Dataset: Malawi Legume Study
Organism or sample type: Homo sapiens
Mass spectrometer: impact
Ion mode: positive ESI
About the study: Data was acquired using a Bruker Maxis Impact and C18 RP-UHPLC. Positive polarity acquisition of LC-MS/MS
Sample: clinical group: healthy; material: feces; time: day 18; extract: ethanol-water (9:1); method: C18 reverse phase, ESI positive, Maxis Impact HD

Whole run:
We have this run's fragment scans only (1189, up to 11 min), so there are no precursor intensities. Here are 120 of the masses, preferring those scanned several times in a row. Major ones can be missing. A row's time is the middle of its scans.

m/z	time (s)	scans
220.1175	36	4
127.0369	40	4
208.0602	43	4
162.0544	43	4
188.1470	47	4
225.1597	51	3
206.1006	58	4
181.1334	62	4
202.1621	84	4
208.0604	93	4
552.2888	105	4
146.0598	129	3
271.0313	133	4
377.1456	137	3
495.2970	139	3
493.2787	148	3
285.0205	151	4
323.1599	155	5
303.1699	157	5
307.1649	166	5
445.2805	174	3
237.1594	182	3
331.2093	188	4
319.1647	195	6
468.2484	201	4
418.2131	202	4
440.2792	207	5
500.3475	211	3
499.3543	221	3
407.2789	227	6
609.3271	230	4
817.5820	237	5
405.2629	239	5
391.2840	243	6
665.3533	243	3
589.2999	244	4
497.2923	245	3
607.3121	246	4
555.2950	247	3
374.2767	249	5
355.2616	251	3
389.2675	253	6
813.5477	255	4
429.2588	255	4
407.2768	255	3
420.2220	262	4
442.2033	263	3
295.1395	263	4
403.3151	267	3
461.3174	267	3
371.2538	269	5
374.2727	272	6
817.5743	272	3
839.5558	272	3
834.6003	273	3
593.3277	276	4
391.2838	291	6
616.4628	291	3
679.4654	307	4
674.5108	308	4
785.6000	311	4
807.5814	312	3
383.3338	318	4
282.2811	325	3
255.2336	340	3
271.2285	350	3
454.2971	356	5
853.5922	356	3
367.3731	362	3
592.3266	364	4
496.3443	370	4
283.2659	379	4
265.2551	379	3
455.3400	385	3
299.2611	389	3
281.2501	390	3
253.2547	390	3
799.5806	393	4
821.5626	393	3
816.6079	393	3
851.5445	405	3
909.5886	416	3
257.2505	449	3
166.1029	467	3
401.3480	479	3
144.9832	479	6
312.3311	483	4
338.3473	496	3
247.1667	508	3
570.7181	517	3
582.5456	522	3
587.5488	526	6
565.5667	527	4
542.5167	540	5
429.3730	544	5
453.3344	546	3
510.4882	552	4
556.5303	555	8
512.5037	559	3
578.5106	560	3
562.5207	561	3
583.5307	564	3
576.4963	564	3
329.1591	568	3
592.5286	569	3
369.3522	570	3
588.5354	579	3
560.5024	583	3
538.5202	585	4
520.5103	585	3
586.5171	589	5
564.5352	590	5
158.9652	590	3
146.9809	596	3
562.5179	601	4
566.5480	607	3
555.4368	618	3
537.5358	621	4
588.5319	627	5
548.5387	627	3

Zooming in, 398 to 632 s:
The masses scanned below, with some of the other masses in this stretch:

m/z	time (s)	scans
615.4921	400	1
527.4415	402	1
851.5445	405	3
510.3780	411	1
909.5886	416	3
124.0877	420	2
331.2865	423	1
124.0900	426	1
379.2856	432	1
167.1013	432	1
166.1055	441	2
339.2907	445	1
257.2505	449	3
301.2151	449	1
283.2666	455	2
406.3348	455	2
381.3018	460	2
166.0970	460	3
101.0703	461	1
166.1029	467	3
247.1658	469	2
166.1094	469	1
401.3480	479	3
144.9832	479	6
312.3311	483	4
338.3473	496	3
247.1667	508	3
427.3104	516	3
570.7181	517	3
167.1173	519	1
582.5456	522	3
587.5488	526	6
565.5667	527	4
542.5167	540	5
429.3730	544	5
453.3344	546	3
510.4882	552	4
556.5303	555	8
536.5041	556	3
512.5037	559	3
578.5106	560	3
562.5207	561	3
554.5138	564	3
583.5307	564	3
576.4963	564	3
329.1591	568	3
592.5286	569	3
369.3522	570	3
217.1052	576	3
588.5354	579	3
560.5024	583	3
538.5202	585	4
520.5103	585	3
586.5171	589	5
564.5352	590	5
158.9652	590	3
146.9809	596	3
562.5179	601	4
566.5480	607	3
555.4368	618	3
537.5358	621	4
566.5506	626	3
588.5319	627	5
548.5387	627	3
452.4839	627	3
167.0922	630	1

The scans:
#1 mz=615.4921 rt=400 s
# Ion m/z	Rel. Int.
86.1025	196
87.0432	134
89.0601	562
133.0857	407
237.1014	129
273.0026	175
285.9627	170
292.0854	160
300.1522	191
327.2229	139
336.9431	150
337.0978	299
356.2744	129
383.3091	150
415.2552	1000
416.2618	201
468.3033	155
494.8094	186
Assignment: Low-mass fragments fit 89.0601 C4H9O2+, 87.0432 C4H7O2+. Often a marker: 89.0601 (polyethylene glycol unit); isomers are possible. No confident formula. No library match.

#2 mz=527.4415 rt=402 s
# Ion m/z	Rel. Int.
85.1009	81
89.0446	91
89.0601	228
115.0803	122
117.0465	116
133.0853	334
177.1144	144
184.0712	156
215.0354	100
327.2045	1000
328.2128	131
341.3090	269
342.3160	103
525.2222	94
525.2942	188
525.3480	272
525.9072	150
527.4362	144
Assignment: Low-mass fragments fit 89.0601 C4H9O2+, 85.1009 C6H13+. Often a marker: 89.0601 (polyethylene glycol unit); isomers are possible. No confident formula. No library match.

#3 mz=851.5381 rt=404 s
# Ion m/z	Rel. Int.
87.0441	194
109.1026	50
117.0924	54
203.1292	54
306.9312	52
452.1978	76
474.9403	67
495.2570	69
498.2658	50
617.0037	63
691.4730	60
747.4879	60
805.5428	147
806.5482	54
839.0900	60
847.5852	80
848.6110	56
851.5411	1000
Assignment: Low-mass fragments fit 87.0441 C4H7O2+. No confident formula. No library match.

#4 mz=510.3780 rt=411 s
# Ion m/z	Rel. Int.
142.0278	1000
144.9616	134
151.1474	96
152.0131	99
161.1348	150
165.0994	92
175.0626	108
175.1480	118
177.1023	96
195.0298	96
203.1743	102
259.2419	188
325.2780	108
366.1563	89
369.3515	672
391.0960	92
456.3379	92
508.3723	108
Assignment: No confident formula. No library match.

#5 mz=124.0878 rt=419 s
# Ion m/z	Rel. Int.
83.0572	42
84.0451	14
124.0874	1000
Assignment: Tentative composition C6H10N3+. A better scan would help confirm this.

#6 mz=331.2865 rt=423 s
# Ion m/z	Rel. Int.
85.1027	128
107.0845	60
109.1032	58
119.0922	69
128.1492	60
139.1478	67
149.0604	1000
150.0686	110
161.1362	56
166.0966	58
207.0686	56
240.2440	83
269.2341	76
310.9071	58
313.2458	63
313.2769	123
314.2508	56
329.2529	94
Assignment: Precursor loses H2O to 313.2769. Composition C19H39O4+; not identified further. A better scan would help confirm this.

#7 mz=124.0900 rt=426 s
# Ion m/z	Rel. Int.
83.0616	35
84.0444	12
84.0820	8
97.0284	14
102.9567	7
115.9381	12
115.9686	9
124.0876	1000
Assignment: Low-mass fragments fit 83.0616 C4H7N2+. No confident formula. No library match.

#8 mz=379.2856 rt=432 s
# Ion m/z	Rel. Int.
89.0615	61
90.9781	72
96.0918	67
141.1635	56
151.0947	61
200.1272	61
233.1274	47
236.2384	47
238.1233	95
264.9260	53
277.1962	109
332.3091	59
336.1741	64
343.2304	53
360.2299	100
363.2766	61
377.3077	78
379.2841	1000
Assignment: Tentative composition C23H39O4+. A better scan would help confirm this.

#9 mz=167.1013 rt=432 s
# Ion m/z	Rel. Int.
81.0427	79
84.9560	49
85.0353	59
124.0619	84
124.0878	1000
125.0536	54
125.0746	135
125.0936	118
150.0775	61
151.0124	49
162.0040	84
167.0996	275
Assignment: C8H12N3O+; most likely C8H11N3O as [M+H]+. No structure assigned. What was isolated is the M+1 isotope of that ion.

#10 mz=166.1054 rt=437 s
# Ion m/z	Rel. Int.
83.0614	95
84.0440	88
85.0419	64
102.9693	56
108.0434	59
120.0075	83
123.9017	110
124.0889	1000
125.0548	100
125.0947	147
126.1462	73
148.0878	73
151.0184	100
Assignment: Low-mass fragments fit 83.0614 C4H7N2+. No confident formula. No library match.

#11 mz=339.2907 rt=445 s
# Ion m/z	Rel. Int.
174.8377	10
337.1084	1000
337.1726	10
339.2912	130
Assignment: Tentative composition C21H39O3+. A better scan would help confirm this. Much of the strong signal is not assigned to this ion.

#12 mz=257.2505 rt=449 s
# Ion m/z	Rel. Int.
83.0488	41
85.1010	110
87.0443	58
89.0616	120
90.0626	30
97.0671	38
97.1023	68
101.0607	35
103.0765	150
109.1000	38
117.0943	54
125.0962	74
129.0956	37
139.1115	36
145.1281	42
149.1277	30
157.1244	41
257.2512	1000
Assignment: Low-mass fragments fit 103.0765 C5H11O2+, 101.0607 C5H9O2+, 97.1023 C7H13+. No confident formula. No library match.

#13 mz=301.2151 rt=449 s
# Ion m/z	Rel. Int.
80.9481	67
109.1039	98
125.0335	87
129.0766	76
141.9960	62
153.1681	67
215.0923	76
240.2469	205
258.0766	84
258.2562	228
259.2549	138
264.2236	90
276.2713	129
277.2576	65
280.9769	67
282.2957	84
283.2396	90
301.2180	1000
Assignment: Tentative composition C20H29O2+. A better scan would help confirm this.

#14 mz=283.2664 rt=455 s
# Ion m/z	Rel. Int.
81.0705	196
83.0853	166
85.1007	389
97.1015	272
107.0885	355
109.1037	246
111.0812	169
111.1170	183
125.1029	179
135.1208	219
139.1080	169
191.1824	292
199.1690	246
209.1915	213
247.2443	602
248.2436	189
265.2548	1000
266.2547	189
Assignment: Precursor loses H2O to 265.2548, 2 H2O to 247.2443. Low-mass fragments fit 83.0853 C6H11+, 81.0705 C6H9+. No confident formula. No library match.

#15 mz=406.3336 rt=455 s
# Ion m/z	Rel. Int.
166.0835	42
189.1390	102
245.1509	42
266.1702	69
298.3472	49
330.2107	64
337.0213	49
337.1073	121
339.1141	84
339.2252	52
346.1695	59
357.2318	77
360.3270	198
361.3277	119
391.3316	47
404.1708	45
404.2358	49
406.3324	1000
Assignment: Precursor loses CH2O2 to 360.3270. Tentative composition C25H44NO3+. A better scan would help confirm this.

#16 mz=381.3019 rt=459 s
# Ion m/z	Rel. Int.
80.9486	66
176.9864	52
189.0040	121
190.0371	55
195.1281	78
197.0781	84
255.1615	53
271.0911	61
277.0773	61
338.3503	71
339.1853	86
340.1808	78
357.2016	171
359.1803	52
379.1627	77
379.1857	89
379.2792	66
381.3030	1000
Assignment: Tentative composition C23H41O4+. A better scan would help confirm this.

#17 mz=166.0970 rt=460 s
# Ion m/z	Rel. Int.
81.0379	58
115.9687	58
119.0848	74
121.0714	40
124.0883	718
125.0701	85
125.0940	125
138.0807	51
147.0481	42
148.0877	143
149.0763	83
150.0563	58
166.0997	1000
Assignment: Tentative formulas, best first: C8H12N3O+, score 0.78. If right, neutral C8H11N3O, [M+H]+. Assuming C8H12N3O+: assigned product ions: 148.0877 C8H10N3+, 125.0701 C6H9N2O+. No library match.

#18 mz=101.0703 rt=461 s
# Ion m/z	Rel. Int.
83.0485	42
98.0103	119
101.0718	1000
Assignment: Tentative composition C4H9N2O+. A better scan would help confirm this.

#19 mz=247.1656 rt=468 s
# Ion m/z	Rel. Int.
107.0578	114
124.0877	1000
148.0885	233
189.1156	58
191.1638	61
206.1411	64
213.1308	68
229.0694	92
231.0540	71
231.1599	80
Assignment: Composition C12H19N6+; not identified further. A better scan would help confirm this.

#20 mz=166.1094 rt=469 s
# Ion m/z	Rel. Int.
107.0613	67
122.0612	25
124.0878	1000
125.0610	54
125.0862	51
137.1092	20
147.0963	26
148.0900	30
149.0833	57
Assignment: No confident formula. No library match.

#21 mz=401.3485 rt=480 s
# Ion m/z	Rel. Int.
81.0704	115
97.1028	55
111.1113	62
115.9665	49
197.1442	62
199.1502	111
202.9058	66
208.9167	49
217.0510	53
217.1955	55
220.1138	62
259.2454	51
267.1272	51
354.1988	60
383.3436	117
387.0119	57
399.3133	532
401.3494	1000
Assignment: Low-mass fragments fit 81.0704 C6H9+. No confident formula. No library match.

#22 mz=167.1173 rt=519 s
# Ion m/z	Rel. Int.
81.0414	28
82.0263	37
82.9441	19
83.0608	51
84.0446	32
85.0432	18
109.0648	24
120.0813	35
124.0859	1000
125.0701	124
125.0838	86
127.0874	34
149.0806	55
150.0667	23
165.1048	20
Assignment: Precursor loses C3H6 to 125.0701. Low-mass fragments fit 83.0608 C4H7N2+. No confident formula. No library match.

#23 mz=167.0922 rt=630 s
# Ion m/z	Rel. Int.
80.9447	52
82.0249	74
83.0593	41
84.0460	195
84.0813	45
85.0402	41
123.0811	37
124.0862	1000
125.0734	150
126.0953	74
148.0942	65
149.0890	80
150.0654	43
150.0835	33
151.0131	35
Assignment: Precursor loses HNCO to 124.0862. Tentative composition C7H11N4O+. A better scan would help confirm this.
Possible structures for C7H10N4O [M+H]+ (probability): (2,6-dimethylpyrimidin-4-yl)urea, Cc1cc(NC(N)=O)nc(C)n1 (0.14); something else (0.86)

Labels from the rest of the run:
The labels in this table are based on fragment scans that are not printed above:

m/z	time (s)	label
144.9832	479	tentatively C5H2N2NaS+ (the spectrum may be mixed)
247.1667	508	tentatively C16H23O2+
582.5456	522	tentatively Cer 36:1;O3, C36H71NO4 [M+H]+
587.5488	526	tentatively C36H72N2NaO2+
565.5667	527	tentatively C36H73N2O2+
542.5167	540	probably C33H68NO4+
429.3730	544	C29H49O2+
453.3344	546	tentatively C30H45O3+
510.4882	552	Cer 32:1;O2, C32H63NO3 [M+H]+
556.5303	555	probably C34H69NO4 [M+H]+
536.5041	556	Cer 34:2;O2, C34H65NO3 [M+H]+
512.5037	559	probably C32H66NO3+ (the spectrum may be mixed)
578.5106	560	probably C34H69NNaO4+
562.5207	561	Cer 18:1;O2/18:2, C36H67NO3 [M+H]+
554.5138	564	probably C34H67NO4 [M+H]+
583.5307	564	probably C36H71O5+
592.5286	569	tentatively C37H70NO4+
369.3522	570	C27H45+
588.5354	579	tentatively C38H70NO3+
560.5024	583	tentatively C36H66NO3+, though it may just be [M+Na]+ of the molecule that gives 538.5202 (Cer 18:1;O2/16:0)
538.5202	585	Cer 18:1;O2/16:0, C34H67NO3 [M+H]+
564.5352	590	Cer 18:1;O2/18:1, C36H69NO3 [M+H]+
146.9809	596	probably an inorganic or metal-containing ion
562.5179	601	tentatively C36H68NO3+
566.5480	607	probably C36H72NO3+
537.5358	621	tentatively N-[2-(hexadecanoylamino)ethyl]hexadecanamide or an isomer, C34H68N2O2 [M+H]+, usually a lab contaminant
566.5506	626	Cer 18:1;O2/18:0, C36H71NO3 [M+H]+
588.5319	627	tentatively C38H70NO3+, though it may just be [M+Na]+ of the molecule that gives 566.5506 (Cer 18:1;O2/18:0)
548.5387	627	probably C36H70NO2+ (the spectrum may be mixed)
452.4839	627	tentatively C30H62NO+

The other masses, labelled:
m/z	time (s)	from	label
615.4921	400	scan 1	unassigned
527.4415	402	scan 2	unassigned
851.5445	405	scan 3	unassigned
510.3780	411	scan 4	unassigned
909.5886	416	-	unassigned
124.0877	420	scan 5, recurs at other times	tentatively C6H10N3+ (perhaps background, or a peak's tail)
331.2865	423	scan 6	probably C19H39O4+
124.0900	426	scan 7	unassigned
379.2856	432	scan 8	tentatively C23H39O4+
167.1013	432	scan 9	perhaps an isotope peak of C8H12N3O+
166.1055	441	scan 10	unassigned
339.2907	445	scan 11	tentatively C21H39O3+ (the spectrum may be mixed)
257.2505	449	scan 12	unassigned
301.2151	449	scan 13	tentatively C20H29O2+
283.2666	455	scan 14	unassigned
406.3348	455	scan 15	tentatively C25H44NO3+
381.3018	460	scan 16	tentatively C23H41O4+
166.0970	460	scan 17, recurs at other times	unassigned (perhaps background, or a peak's tail)
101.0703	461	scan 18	tentatively C4H9N2O+
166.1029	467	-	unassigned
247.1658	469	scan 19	probably C12H19N6+
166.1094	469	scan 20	unassigned
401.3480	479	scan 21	unassigned
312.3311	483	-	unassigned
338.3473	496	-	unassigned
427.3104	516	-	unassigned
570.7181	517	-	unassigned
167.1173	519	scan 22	unassigned
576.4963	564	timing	probably [M+Na]+ of the molecule that gives 554.5138 (C34H67NO4)
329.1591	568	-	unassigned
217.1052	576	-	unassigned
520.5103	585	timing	probably [M+H-H2O]+ of the molecule that gives 538.5202 (Cer 18:1;O2/16:0)
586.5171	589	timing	probably [M+Na]+ of the molecule that gives 564.5352 (Cer 18:1;O2/18:1)
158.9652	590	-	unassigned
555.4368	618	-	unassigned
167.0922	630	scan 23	tentatively C7H11N4O+

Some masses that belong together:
- At 564 s, 2 masses probably come from one molecule, C34H67NO4: 554.5138 [M+H]+ and 576.4963 [M+Na]+.
- At 585 s, 2 masses probably come from one molecule, Cer 18:1;O2/16:0 (C34H67NO3): 538.5202 [M+H]+ and 520.5103 [M+H-H2O]+.
- At 590 s, 2 masses probably come from one molecule, Cer 18:1;O2/18:1 (C36H69NO3): 564.5352 [M+H]+ and 586.5171 [M+Na]+.